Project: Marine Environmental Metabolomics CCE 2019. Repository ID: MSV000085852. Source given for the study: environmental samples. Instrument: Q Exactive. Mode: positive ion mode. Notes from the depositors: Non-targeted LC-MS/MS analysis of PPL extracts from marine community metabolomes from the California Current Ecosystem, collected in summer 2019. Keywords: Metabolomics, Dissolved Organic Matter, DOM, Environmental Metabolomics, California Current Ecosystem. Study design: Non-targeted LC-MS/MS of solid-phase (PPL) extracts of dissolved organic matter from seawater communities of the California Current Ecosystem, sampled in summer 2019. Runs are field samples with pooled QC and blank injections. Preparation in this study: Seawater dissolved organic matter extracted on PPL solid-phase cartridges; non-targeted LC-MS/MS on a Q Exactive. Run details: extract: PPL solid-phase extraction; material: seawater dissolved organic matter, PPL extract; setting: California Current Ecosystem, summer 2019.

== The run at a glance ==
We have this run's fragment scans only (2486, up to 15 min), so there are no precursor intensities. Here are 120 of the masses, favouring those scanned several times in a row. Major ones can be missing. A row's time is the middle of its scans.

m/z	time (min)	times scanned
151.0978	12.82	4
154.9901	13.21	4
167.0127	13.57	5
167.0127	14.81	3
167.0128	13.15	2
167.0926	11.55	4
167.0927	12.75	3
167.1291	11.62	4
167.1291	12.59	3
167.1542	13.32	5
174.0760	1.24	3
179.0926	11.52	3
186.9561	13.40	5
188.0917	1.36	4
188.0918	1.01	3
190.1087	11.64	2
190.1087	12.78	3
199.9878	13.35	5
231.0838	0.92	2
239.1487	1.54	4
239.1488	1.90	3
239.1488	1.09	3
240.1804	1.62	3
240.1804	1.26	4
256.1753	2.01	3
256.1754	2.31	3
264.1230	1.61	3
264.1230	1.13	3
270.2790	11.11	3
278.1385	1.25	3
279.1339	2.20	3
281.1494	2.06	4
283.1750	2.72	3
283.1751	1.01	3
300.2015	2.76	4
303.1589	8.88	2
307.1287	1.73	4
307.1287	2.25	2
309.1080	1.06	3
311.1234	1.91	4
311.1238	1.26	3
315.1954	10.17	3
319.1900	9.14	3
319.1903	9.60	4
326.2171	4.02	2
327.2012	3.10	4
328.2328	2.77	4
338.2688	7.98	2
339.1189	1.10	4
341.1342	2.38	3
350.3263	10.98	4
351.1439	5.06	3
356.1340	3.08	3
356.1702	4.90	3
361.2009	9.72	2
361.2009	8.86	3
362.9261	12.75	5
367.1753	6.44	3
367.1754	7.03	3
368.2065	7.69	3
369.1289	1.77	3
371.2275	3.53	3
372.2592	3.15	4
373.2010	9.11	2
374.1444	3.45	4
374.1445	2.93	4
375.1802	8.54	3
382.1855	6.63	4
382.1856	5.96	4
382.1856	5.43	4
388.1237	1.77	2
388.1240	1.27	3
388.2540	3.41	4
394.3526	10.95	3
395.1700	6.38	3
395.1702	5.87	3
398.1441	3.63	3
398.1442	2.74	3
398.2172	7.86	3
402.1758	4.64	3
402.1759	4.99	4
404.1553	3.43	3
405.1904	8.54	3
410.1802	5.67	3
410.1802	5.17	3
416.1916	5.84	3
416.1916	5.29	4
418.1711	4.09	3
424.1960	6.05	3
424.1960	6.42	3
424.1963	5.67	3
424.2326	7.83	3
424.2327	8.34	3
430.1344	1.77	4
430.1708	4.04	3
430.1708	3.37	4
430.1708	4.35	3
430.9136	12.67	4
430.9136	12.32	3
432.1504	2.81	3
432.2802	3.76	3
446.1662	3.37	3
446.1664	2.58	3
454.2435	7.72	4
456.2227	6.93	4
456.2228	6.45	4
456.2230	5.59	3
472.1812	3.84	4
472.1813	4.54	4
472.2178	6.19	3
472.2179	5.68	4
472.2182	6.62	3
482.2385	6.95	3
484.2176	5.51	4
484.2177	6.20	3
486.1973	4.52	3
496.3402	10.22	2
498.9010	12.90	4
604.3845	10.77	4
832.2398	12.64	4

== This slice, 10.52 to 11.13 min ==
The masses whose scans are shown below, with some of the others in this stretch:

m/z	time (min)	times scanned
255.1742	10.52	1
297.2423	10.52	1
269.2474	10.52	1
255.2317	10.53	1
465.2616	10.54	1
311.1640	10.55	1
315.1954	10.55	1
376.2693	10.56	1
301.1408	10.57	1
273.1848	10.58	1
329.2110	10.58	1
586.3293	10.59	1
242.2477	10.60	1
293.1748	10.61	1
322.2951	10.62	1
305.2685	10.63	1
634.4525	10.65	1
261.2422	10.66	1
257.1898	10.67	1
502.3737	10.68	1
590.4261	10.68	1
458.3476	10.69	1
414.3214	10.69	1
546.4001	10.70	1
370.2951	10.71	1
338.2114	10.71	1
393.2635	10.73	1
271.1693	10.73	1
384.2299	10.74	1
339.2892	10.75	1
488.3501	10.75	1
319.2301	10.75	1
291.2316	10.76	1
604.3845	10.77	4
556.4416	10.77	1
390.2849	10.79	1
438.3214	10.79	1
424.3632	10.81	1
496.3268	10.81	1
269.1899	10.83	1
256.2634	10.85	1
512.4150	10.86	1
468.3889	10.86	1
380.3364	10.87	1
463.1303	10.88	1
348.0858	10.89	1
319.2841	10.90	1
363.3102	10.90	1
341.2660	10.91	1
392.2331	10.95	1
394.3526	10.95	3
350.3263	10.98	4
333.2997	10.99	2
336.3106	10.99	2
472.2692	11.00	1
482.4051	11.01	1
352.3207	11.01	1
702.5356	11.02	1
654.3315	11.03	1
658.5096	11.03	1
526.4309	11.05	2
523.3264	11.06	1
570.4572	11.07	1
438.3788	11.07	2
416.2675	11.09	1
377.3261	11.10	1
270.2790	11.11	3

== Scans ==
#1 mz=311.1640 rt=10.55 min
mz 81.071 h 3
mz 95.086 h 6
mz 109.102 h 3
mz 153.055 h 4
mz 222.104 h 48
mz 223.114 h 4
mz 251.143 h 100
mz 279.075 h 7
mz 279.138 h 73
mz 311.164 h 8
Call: The ion is C20H23O3+. (p = 0.99).
Peak assignments: 95.086 C7H11+; 222.104 C16H14O+•; 251.143 C18H19O+ (C2H4O2 lost); 279.138 C19H19O2+ (CH4O lost); 311.164 C20H23O3+ (precursor)

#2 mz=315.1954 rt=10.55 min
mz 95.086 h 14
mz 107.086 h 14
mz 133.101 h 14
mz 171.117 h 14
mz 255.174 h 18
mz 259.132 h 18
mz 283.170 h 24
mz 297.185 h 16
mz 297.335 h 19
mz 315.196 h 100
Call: The ion is C20H27O3+. (p = 1.00).
Peak assignments: 95.086 C7H11+; 107.086 C8H11+; 133.101 C10H13+; 171.117 C13H15+; 255.174 C18H23O+ (C2H4O2 lost); 283.170 C19H23O2+ (CH4O lost); 297.185 C20H25O2+ (H2O lost); 315.196 C20H27O3+ (precursor)

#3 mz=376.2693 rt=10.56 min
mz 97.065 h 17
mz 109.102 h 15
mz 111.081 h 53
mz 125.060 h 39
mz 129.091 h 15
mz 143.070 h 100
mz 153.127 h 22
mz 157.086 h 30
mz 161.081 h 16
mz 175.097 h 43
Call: C19H38NO6+; most likely C19H34O6 as [M+NH4]+. No structure assigned. (p = 0.97). Likely class: Fatty Acyls.
Peak assignments: 97.065 C6H9O+; 109.102 C8H13+; 111.081 C7H11O+; 125.060 C7H9O2+; 129.091 C7H13O2+; 143.070 C7H11O3+; 153.127 C10H17O+; 157.086 C8H13O3+; 161.081 C7H13O4+; 175.097 C8H15O4+

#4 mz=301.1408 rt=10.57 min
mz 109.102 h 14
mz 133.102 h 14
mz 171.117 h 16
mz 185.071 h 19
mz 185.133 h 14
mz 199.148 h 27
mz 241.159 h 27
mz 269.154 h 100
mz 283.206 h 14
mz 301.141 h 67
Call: C16H22NaO4+; most likely C16H22O4 as [M+Na]+. No structure assigned. (p = 0.90).
Peak assignments: 109.102 C8H13+; 133.102 C10H13+; 171.117 C13H15+; 185.133 C14H17+; 199.148 C15H19+; 301.141 C16H22NaO4+ (precursor)

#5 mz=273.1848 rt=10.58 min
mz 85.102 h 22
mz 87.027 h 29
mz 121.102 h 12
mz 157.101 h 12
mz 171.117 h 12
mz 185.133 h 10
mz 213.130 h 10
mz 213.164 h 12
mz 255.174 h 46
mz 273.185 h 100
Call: The ion is C18H25O2+. (p = 1.00).
Peak assignments: 85.102 C6H13+; 121.102 C9H13+; 157.101 C12H13+; 171.117 C13H15+; 185.133 C14H17+ (C4H8O2 lost); 213.164 C16H21+ (C2H4O2 lost); 255.174 C18H23O+ (H2O lost); 273.185 C18H25O2+ (precursor)

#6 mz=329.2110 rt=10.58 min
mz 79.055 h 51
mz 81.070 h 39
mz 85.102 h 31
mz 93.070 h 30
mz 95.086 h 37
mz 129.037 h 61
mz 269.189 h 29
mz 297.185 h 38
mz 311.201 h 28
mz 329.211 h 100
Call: The ion is C21H29O3+. (p = 0.99).
Peak assignments: 79.055 C6H7+; 81.070 C6H9+; 85.102 C6H13+; 93.070 C7H9+; 95.086 C7H11+; 297.185 C20H25O2+ (CH4O lost); 311.201 C21H27O2+ (H2O lost); 329.211 C21H29O3+ (precursor)

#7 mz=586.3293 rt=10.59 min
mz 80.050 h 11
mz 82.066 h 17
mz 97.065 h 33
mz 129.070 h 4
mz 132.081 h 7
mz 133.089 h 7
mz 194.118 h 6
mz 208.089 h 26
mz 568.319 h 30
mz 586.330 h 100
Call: Candidate ion formulas, none certain: C33H49NO6P+, score 0.89. Assuming C33H49NO6P+: fragment formulas: 568.319 C33H47NO5P+, 194.118 C11H16NO2+, 132.081 C9H10N+, 129.070 C10H9+, 97.065 C6H9O+, 82.066 C5H8N+, 80.050 C5H6N+. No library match.

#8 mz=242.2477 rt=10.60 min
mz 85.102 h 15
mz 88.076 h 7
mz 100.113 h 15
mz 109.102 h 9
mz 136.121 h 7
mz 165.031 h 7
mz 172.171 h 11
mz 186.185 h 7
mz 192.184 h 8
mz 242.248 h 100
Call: The ion is C15H32NO+. (p = 0.92).
Peak assignments: 85.102 C6H13+; 88.076 C4H10NO+; 100.113 C6H14N+; 109.102 C8H13+; 172.171 C10H22NO+ (C5H10 lost); 186.185 C11H24NO+ (C4H8 lost); 242.248 C15H32NO+ (precursor)

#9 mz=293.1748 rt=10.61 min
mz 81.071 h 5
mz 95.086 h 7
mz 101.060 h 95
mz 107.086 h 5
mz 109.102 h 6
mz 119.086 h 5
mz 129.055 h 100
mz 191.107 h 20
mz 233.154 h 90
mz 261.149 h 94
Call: C17H25O4+; most likely C17H24O4 as [M+H]+. No structure assigned. (p = 0.98).
Peak assignments: 81.071 C6H9+; 95.086 C7H11+; 101.060 C5H9O2+; 107.086 C8H11+; 109.102 C8H13+; 119.086 C9H11+; 129.055 C6H9O3+; 191.107 C12H15O2+; 233.154 C15H21O2+ (C2H4O2 lost); 261.149 C16H21O3+ (CH4O lost)
Candidates for C17H24O4 [M+H]+, with the chance of each: COC(=O)CCCC(=O)c1cc(C(C)C)c(OC)cc1C (0.11); methyl 5-(4-ethoxy-2,3,6-trimethylphenyl)-5-oxopentanoate, CCOc1cc(C)c(C(=O)CCCC(=O)OC)c(C)c1C (0.06); something else (0.83)

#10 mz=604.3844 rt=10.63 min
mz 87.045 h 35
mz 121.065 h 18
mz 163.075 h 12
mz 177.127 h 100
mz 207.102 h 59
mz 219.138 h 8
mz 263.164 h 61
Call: [M+NH4]+ of C34H50O8, probably Cc1cc(CCC(=O)OCCOCCOCCOC(=O)CCc2cc(C)c(O)c(C(C)(C)C)c2)cc(C(C)(C)C)c1O. (p = 0.85). Likely class: Benzene and substituted derivatives.
Peak assignments: 87.045 C4H7O2+; 121.065 C8H9O+; 163.075 C10H11O2+; 177.127 C12H17O+ (piece *Cc1cc(C)c(O)c(C(C)(C)C)c1); 207.102 C12H15O3+; 219.138 C14H19O2+ (piece *C(=O)CCc1cc(C)c(O)c(C(C)(C)C)c1); 263.164 C16H23O3+ (piece *CCOC(=O)CCc1cc(C)c(O)c(C(C)(C)C)c1)
Candidates for C34H50O8 [M+NH4]+, with the chance of each: Cc1cc(CCC(=O)OCCOCCOCCOC(=O)CCc2cc(C)c(O)c(C(C)(C)C)c2)cc(C(C)(C)C)c1O (0.85); something else (0.15)

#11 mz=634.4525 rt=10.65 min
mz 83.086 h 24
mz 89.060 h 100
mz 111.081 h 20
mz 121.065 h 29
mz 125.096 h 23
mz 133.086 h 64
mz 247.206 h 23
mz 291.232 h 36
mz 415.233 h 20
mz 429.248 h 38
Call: Formula C33H60O10, ion [M+NH4]+. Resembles Nonoxynol-9 (CCCCCCCCCc1ccc(OCCOCCOCCOCCOCCOCCOCCOCCOCCO)cc1) but not peak for peak; possibly an isomer. Compound class: Phenol ethers.
Peak assignments: 89.060 C4H9O2+; 121.065 C8H9O+; 133.086 C6H13O3+; 247.206 C17H27O+

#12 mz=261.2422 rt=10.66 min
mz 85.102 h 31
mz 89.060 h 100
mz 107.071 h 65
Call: [M+H]+ of C15H32O3; probably 2-(2-undecoxyethoxy)ethanol, CCCCCCCCCCCOCCOCCO or a near isomer. (p = 0.72). Likely class: Organooxygen compounds.
Peak assignments: 85.102 C6H13+; 107.071 C4H11O3+

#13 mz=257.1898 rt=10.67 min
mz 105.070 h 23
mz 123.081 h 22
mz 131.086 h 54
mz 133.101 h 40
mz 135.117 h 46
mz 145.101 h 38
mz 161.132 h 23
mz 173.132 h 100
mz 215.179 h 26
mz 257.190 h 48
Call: The ion is C18H25O+. (p = 1.00).
Peak assignments: 105.070 C8H9+; 123.081 C8H11O+; 131.086 C10H11+; 133.101 C10H13+; 135.117 C10H15+; 145.101 C11H13+; 161.132 C12H17+ (C6H8O lost); 173.132 C13H17+ (C5H8O lost); 215.179 C16H23+ (C2H2O lost); 257.190 C18H25O+ (precursor)

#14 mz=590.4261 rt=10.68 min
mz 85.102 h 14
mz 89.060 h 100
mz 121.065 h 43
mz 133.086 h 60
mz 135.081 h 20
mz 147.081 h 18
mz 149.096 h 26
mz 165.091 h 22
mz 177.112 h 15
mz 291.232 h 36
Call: Tentatively CCCCCCCCCc1ccc(OCCOCCOCCOCCOCCOCCOCCOCCO)cc1 or a related isomer (C31H56O9, [M+NH4]+). (p = 0.52). Likely class: Phenol ethers.
Peak assignments: 85.102 C6H13+; 121.065 C8H9O+; 135.081 C9H11O+; 147.081 C10H11O+; 149.096 C10H13O+; 165.091 C10H13O2+
Candidates for C31H56O9 [M+NH4]+, with the chance of each: CCCCCCCCCc1ccc(OCCOCCOCCOCCOCCOCCOCCOCCO)cc1 (0.30); CCCCCCC(C)(C)c1ccc(OCCOCCOCCOCCOCCOCCOCCOCCO)cc1 (0.20); something else (0.50)

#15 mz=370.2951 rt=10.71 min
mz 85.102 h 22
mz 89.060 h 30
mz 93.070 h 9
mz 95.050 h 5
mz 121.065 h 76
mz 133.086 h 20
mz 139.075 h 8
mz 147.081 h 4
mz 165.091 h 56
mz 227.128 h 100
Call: C21H40NO4+; most likely C21H36O4 as [M+NH4]+. No structure assigned. (p = 0.99). Likely class: Phenol ethers.
Peak assignments: 85.102 C6H13+; 93.070 C7H9+; 95.050 C6H7O+; 121.065 C8H9O+; 139.075 C8H11O2+; 147.081 C10H11O+; 165.091 C10H13O2+; 227.128 C12H19O4+
Candidates for C21H36O4 [M+NH4]+, with the chance of each: CCCCCCC(C)(C)c1ccc(OCCOCCOCCO)cc1 (0.29); something else (0.71)

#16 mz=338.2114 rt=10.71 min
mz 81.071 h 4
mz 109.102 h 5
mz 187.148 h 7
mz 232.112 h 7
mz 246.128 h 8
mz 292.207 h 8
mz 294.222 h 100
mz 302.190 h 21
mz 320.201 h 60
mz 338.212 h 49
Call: The ion is C22H28NO2+. (p = 1.00).
Peak assignments: 81.071 C6H9+; 109.102 C8H13+; 187.148 C14H19+; 292.207 C21H26N+ (CH2O2 lost); 294.222 C21H28N+ (CO2 lost); 338.212 C22H28NO2+ (precursor)

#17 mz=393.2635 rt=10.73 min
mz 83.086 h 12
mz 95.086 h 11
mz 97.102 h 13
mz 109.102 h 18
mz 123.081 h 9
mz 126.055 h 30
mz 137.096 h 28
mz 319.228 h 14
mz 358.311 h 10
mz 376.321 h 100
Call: The ion is C23H37O5+. A better scan would help confirm this.

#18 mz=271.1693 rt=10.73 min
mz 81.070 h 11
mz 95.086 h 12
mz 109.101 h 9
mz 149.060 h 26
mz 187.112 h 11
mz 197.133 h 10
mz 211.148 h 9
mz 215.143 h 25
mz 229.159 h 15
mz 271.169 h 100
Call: The ion is C18H23O2+. (p = 0.99).
Peak assignments: 81.070 C6H9+; 95.086 C7H11+; 109.101 C8H13+; 149.060 C9H9O2+; 187.112 C13H15O+ (C5H8O lost); 197.133 C15H17+ (C3H6O2 lost); 211.148 C16H19+ (C2H4O2 lost); 215.143 C15H19O+ (C3H4O lost); 229.159 C16H21O+ (C2H2O lost); 271.169 C18H23O2+ (precursor)

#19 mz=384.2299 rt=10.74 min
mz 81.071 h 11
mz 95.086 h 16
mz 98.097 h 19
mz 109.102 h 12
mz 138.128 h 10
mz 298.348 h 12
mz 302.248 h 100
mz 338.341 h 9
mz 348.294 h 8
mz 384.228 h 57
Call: By mass alone: 138.128 C9H16N+, 109.102 C8H13+, 98.097 C6H12N+, 95.086 C7H11+, 81.071 C6H9+. Formula: undetermined. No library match.

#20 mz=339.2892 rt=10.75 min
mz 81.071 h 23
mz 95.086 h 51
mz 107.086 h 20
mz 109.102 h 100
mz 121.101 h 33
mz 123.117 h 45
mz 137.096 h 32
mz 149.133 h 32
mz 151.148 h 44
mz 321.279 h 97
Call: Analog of FA 18:2; mass difference +58.0419, +C3H6O. Ion C21H39O3+, neutral C21H38O3. The formula is firmer than the structure.
Peak assignments: 81.071 C6H9+; 95.086 C7H11+; 107.086 C8H11+; 109.102 C8H13+; 121.101 C9H13+; 123.117 C9H15+; 137.096 C9H13O+; 149.133 C11H17+; 151.148 C11H19+; 321.279 C21H37O2+ (H2O lost)

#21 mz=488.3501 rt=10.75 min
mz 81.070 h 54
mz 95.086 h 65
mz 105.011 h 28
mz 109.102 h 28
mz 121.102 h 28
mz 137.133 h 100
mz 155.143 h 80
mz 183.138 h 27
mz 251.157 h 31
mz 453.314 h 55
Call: Precursor loses H2O + NH3 to 453.314. By mass alone: 155.143 C10H19O+, 137.133 C10H17+, 121.102 C9H13+, 109.102 C8H13+, 95.086 C7H11+, 81.070 C6H9+. Candidate ion formulas, none certain: C26H51NO5P+, score 0.20. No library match.

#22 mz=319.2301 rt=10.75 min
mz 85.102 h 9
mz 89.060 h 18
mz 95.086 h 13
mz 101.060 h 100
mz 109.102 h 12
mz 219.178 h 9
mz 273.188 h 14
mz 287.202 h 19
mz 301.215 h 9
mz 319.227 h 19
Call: C17H35O3S+; most likely C17H34O3S as [M+H]+. No structure assigned. (p = 0.92). Likely class: Fatty Acyls. A better scan would help confirm this.
Peak assignments: 85.102 C6H13+; 95.086 C7H11+; 101.060 C5H9O2+; 109.102 C8H13+; 219.178 C12H27OS+; 273.188 C15H29O2S+ (C2H6O lost)
Candidates for C17H34O3S [M+H]+, with the chance of each: methyl 3-dodecylsulfinylbutanoate, CCCCCCCCCCCCS(=O)C(C)CC(=O)OC (0.17); methyl 3-dodecylsulfinyl-2-methylpropanoate, CCCCCCCCCCCCS(=O)CC(C)C(=O)OC (0.12); something else (0.71)

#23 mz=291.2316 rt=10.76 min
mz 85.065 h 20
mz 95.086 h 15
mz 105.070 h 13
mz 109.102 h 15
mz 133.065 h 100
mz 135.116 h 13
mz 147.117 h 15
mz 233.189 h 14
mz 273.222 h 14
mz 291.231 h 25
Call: The ion is C19H31O2+. (p = 1.00).
Peak assignments: 85.065 C5H9O+; 95.086 C7H11+; 105.070 C8H9+; 109.102 C8H13+; 133.065 C9H9O+; 135.116 C10H15+; 147.117 C11H15+; 273.222 C19H29O+ (H2O lost); 291.231 C19H31O2+ (precursor)

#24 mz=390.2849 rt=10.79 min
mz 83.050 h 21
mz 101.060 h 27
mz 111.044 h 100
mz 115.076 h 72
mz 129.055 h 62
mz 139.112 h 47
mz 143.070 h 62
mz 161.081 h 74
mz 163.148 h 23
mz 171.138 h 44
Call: C20H40NO6+; most likely C20H36O6 as [M+NH4]+. No structure assigned. (p = 0.97). Likely class: Fatty Acyls.
Peak assignments: 83.050 C5H7O+; 101.060 C5H9O2+; 111.044 C6H7O2+; 115.076 C6H11O2+; 129.055 C6H9O3+; 139.112 C9H15O+; 143.070 C7H11O3+; 161.081 C7H13O4+; 163.148 C12H19+; 171.138 C10H19O2+

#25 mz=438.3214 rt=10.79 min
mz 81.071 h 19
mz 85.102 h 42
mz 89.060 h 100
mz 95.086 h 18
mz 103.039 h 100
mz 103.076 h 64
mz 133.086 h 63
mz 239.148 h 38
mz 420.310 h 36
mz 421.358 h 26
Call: The ion is C25H44NO5+. (p = 0.97).
Peak assignments: 81.071 C6H9+; 85.102 C6H13+; 95.086 C7H11+; 103.039 C4H7O3+; 103.076 C5H11O2+

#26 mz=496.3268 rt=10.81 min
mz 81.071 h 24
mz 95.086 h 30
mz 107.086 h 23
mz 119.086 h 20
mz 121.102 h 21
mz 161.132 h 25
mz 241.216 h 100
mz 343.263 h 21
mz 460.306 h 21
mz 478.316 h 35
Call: The ion is C27H46NO7+. (p = 0.98).
Peak assignments: 81.071 C6H9+; 95.086 C7H11+; 107.086 C8H11+; 119.086 C9H11+; 121.102 C9H13+; 161.132 C12H17+

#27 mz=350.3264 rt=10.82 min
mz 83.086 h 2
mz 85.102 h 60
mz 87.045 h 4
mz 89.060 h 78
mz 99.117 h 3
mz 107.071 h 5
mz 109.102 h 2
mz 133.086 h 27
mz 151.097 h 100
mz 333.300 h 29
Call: Tentatively 2-[2-(2-tridecoxyethoxy)ethoxy]ethanol, CCCCCCCCCCCCCOCCOCCOCCO or a related isomer (C19H40O4, [M+NH4]+). (p = 0.57). Likely class: Organooxygen compounds.
Peak assignments: 85.102 C6H13+; 107.071 C4H11O3+; 151.097 C6H15O4+; 333.300 C19H41O4+ (NH3 lost)

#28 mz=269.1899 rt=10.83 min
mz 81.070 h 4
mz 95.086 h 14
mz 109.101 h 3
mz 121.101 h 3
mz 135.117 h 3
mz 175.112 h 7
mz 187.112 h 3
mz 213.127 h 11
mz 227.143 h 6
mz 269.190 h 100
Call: The ion is C19H25O+. (p = 1.00).
Peak assignments: 81.070 C6H9+; 95.086 C7H11+; 109.101 C8H13+; 121.101 C9H13+; 135.117 C10H15+; 175.112 C12H15O+ (C7H10 lost); 187.112 C13H15O+ (C6H10 lost); 213.127 C15H17O+ (C4H8 lost); 227.143 C16H19O+ (C3H6 lost); 269.190 C19H25O+ (precursor)

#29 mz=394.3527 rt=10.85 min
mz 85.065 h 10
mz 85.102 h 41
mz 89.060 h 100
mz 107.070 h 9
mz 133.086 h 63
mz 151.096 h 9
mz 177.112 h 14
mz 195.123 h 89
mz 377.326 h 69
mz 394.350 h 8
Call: C21H48NO5+; most likely C21H44O5 as [M+NH4]+. No structure assigned. (p = 0.98). Likely class: Organooxygen compounds.
Peak assignments: 85.065 C5H9O+; 85.102 C6H13+; 107.070 C4H11O3+; 151.096 C6H15O4+; 195.123 C8H19O5+; 394.350 C21H48NO5+ (precursor)
Candidates for C21H44O5 [M+NH4]+, with the chance of each: 2-[2-[2-(2-tridecoxyethoxy)ethoxy]ethoxy]ethanol, CCCCCCCCCCCCCOCCOCCOCCOCCO (0.39); 2-[2-[2-[2-(11-methyldodecoxy)ethoxy]ethoxy]ethoxy]ethanol, CC(C)CCCCCCCCCCOCCOCCOCCOCCO (0.11); CCCCCCCCCC(C)CCOCCOCCOCCOCCO (in silico) (0.03); something else (0.47)

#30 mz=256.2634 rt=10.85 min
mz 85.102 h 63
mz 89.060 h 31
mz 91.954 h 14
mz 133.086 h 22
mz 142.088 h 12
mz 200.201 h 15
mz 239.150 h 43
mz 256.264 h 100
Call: The ion is C16H34NO+. A better scan would help confirm this.

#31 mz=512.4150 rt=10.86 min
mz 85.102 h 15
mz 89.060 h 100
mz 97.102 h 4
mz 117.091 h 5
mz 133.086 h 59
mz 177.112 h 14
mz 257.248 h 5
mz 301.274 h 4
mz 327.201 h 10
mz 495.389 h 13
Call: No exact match. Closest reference: Polidocanol, CCCCCCCCCCCCOCCOCCOCCOCCOCCOCCOCCOCCOCCO ([M+NH4]+ 600.4681), shifted by -88.0524 (-C4H8O2). Formula C26H54O8, [M+NH4]+. The formula is firmer than the structure.
Peak assignments: 85.102 C6H13+; 89.060 C4H9O2+; 97.102 C7H13+; 117.091 C6H13O2+; 133.086 C6H13O3+; 177.112 C8H17O4+; 257.248 C16H33O2+; 327.201 C14H31O8+

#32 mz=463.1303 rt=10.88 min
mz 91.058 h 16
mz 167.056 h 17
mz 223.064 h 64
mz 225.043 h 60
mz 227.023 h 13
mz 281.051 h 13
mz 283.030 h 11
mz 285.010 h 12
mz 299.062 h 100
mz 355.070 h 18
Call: Level 2: C23H25F3N2O5S | [M+H-2H2O]+ | CC1CN(c2ccc(OC(F)(F)F)cc2)CC(C)N1S(=O)(=O)c1cccc2c1CC(C(=O)O)C2.
Peak assignments: 91.058 C4H11S+; 281.051 C16H11NO2S+•; 283.030 C15H9NO3S+•; 299.062 C16H13NO3S+•; 355.070 C19H10F3N2O2+

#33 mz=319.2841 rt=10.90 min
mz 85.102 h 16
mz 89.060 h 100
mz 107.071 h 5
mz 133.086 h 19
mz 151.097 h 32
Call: Neutral formula C18H38O4 ([M+H]+); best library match Triethylene Glycol Monododecyl Ether, SMILES CCCCCCCCCCCCOCCOCCOCCO. Branching and double-bond position are not determined by this spectrum.
Peak assignments: 85.102 C6H13+; 107.071 C4H11O3+; 151.097 C6H15O4+

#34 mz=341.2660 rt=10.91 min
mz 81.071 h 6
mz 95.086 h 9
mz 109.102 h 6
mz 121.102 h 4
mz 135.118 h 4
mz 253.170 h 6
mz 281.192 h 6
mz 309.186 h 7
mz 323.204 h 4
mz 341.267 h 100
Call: Elutes with scan 33, and the two masses fit one molecule, C18H38O4, as [M+H]+ there and [M+Na]+ here. [M+Na]+ of C18H38O4; probably Triethylene Glycol Monododecyl Ether, CCCCCCCCCCCCOCCOCCOCCO or a near isomer. (p = 0.74). Likely class: Organooxygen compounds. This ion alone may not settle the call.
Peak assignments: 81.071 C6H9+; 95.086 C7H11+; 109.102 C8H13+; 121.102 C9H13+; 135.118 C10H15+; 341.267 C18H38NaO4+ (precursor)

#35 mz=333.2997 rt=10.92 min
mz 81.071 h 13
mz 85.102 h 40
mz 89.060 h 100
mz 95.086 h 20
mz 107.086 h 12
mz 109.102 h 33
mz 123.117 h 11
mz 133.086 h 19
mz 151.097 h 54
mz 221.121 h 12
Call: Appears at about the same time as scan 27, and together they fit one molecule, C19H40O4, as [M+NH4]+ there and [M+H]+ here. Tentatively 2-[2-(2-tridecoxyethoxy)ethoxy]ethanol, CCCCCCCCCCCCCOCCOCCOCCO or a related isomer (C19H40O4, [M+H]+). (p = 0.51). Likely class: Organooxygen compounds.
Peak assignments: 81.071 C6H9+; 85.102 C6H13+; 95.086 C7H11+; 107.086 C8H11+; 109.102 C8H13+; 123.117 C9H15+; 151.097 C6H15O4+
Candidates for C19H40O4 [M+H]+, with the chance of each: 2-[2-(2-tridecoxyethoxy)ethoxy]ethanol, CCCCCCCCCCCCCOCCOCCOCCO (0.17); something else (0.83)

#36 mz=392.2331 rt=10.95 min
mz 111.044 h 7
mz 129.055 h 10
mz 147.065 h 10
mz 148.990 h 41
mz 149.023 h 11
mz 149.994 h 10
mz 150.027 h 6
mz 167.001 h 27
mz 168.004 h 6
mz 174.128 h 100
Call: By mass alone: 174.128 C12H16N+, 129.055 C6H9O3+, 111.044 C6H7O2+. Formula: undetermined. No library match.

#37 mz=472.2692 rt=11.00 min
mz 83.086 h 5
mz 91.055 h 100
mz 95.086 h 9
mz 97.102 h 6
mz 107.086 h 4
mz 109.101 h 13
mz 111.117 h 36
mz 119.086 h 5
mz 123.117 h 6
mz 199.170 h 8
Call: The ion is C27H38NO6+. (p = 1.00).
Peak assignments: 83.086 C6H11+; 91.055 C7H7+; 95.086 C7H11+; 97.102 C7H13+; 107.086 C8H11+; 109.101 C8H13+; 111.117 C8H15+; 119.086 C9H11+; 123.117 C9H15+; 199.170 C12H23O2+

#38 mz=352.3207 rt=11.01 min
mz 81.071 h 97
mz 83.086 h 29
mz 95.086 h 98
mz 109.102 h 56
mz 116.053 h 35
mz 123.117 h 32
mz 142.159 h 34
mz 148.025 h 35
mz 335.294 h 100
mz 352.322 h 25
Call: The ion is C22H42NO2+. (p = 1.00).
Peak assignments: 81.071 C6H9+; 83.086 C6H11+; 95.086 C7H11+; 109.102 C8H13+; 123.117 C9H15+; 335.294 C22H39O2+ (NH3 lost); 352.322 C22H42NO2+ (precursor)

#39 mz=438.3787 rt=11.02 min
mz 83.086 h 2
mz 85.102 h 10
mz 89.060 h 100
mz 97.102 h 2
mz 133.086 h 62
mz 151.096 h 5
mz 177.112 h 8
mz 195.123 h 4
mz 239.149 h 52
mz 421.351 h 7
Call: C23H52NO6+; most likely C23H48O6 as [M+NH4]+. No structure assigned. (p = 0.98). Likely class: Organooxygen compounds.
Peak assignments: 85.102 C6H13+; 151.096 C6H15O4+; 239.149 C10H23O6+

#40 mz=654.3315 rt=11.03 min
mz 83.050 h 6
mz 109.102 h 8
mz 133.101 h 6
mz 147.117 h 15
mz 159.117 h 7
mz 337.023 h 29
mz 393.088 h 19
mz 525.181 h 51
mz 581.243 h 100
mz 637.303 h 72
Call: Tentatively CC(C)(C)c1ccc(OP2(=O)OCC3(CO2)COP(=O)(Oc2ccc(C(C)(C)C)cc2C(C)(C)C)OC3)c(C(C)(C)C)c1 (C33H50O8P2, [M+NH4]+). (p = 0.65). Likely class: Organic phosphoric acids and derivatives.
Peak assignments: 83.050 C5H7O+; 109.102 C8H13+; 133.101 C10H13+; 147.117 C11H15+; 159.117 C12H15+; 393.088 C15H23O8P2+; 525.181 C25H35O8P2+; 581.243 C29H43O8P2+ (C4H11N lost)
Candidates for C33H50O8P2 [M+NH4]+, with the chance of each: CC(C)(C)c1ccc(OP2(=O)OCC3(CO2)COP(=O)(Oc2ccc(C(C)(C)C)cc2C(C)(C)C)OC3)c(C(C)(C)C)c1 (0.65); something else (0.35)

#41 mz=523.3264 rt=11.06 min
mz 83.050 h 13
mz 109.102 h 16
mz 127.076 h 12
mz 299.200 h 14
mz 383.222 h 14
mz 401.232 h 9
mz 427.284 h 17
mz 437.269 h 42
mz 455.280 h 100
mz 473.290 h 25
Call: C29H47O8+; most likely C29H46O8 as [M+H]+. No structure assigned. (p = 0.88).
Peak assignments: 83.050 C5H7O+; 109.102 C8H13+; 127.076 C7H11O2+; 427.284 C27H39O4+; 437.269 C28H37O4+; 455.280 C28H39O5+

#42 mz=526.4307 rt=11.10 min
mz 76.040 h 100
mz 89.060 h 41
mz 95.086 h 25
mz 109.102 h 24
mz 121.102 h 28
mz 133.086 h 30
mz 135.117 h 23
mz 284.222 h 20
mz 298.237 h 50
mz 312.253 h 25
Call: The ion is C27H60NO8+. A better scan would help confirm this. (p = 0.97).
Peak assignments: 95.086 C7H11+; 109.102 C8H13+; 121.102 C9H13+; 135.117 C10H15+

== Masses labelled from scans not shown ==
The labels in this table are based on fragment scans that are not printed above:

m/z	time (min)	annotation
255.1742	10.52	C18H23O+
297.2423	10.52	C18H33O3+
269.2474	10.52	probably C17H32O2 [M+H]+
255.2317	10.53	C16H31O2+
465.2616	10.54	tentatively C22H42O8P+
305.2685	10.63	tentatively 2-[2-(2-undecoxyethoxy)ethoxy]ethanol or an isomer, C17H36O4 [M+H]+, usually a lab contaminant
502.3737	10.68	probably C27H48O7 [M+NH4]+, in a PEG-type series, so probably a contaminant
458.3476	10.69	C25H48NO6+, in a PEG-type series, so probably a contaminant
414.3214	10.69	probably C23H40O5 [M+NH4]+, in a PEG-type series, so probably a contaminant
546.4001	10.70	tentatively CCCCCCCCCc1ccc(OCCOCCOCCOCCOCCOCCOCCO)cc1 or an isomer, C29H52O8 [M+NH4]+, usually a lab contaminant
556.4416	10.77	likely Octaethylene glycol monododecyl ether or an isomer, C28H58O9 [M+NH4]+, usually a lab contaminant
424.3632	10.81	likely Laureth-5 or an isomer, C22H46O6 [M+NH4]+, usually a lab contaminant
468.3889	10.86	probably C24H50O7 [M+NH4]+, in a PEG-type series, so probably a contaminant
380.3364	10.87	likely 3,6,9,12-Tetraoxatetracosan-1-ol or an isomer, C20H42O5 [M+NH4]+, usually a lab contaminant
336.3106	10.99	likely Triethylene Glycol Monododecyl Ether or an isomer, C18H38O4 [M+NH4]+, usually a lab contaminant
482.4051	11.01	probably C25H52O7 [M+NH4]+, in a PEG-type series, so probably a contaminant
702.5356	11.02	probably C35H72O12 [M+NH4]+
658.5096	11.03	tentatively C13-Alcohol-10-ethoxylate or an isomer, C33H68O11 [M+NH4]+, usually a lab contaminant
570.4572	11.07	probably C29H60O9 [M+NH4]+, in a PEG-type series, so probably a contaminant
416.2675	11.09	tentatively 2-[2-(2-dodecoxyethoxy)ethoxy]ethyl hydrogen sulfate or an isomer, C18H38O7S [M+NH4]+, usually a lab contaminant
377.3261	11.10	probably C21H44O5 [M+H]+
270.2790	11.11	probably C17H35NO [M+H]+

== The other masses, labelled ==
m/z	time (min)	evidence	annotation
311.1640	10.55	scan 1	C20H23O3+
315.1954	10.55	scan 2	C20H27O3+
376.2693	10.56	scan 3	probably C19H34O6 [M+NH4]+
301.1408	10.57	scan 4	probably C16H22O4 [M+Na]+
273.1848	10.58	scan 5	C18H25O2+
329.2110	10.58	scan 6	C21H29O3+
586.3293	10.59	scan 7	no label
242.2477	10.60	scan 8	C15H32NO+
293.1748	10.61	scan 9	probably C17H24O4 [M+H]+
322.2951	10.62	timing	probably [M+NH4]+ of the molecule that gives 305.2685 (tentatively 2-[2-(2-undecoxyethoxy)ethoxy]ethanol or an isomer), usually a lab contaminant
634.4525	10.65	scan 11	tentatively Nonoxynol-9 or an isomer, C33H60O10 [M+NH4]+, usually a lab contaminant
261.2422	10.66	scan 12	likely 2-(2-undecoxyethoxy)ethanol or an isomer, C15H32O3 [M+H]+, usually a lab contaminant
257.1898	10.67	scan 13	C18H25O+
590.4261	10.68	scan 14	tentatively CCCCCCCCCc1ccc(OCCOCCOCCOCCOCCOCCOCCOCCO)cc1 or an isomer, C31H56O9 [M+NH4]+, usually a lab contaminant
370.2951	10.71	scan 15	probably C21H36O4 [M+NH4]+, in a PEG-type series, so probably a contaminant
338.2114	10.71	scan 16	C22H28NO2+
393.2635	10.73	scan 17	probably C23H37O5+
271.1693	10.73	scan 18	C18H23O2+
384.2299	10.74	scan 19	no label
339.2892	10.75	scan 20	C21H39O3+
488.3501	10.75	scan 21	no label
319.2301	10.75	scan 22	probably C17H34O3S [M+H]+
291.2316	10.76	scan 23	C19H31O2+
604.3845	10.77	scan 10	likely Cc1cc(CCC(=O)OCCOCCOCCOC(=O)CCc2cc(C)c(O)c(C(C)(C)C)c2)cc(C(C)(C)C)c1O, C34H50O8 [M+NH4]+, usually a lab contaminant
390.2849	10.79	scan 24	probably C20H36O6 [M+NH4]+
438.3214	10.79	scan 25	C25H44NO5+
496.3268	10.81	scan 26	C27H46NO7+
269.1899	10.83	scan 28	C19H25O+
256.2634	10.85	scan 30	probably C16H34NO+
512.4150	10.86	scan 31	probably C26H54O8 [M+NH4]+, in a PEG-type series, so probably a contaminant
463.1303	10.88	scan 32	putatively CC1CN(c2ccc(OC(F)(F)F)cc2)CC(C)N1S(=O)(=O)c1cccc2c1CC(C(=O)O)C2, C23H25F3N2O5S [M+H-2H2O]+
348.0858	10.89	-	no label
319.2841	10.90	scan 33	putatively Triethylene Glycol Monododecyl Ether or an isomer, C18H38O4 [M+H]+, usually a lab contaminant
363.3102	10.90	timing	probably [M+H]+ of the molecule that gives 380.3364 (likely 3,6,9,12-Tetraoxatetracosan-1-ol or an isomer), usually a lab contaminant
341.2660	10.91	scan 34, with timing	probably [M+Na]+ of the molecule that gives 319.2841 (putatively Triethylene Glycol Monododecyl Ether or an isomer), usually a lab contaminant
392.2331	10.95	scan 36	no label
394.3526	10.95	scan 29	probably C21H44O5 [M+NH4]+, in a PEG-type series, so probably a contaminant
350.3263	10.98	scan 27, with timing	probably [M+NH4]+ of the molecule that gives 333.2997 (tentatively 2-[2-(2-tridecoxyethoxy)ethoxy]ethanol or an isomer), usually a lab contaminant
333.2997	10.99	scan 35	tentatively 2-[2-(2-tridecoxyethoxy)ethoxy]ethanol or an isomer, C19H40O4 [M+H]+, usually a lab contaminant
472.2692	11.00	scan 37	C27H38NO6+
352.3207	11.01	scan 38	C22H42NO2+
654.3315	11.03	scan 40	tentatively CC(C)(C)c1ccc(OP2(=O)OCC3(CO2)COP(=O)(Oc2ccc(C(C)(C)C)cc2C(C)(C)C)OC3)c(C(C)(C)C)c1, C33H50O8P2 [M+NH4]+, usually a lab contaminant
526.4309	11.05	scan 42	probably C27H60NO8+, in a PEG-type series, so probably a contaminant
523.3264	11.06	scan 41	probably C29H46O8 [M+H]+
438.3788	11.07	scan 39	probably C23H48O6 [M+NH4]+, in a PEG-type series, so probably a contaminant

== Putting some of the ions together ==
- At 10.63 min, 2 masses probably come from one molecule, tentatively 2-[2-(2-undecoxyethoxy)ethoxy]ethanol or an isomer (C17H36O4), usually a lab contaminant: 305.2685 [M+H]+ and 322.2951 [M+NH4]+.
- At 10.87 min, 2 masses probably come from one molecule, likely 3,6,9,12-Tetraoxatetracosan-1-ol or an isomer (C20H42O5), usually a lab contaminant: 380.3364 [M+NH4]+ and 363.3102 [M+H]+.
- At 10.90 min, 2 masses probably come from one molecule, putatively Triethylene Glycol Monododecyl Ether or an isomer (C18H38O4), usually a lab contaminant: 319.2841 [M+H]+ and 341.2660 [M+Na]+.
- At 10.99 min, 2 masses probably come from one molecule, tentatively 2-[2-(2-tridecoxyethoxy)ethoxy]ethanol or an isomer (C19H40O4), usually a lab contaminant: 333.2997 [M+H]+ and 350.3263 [M+NH4]+.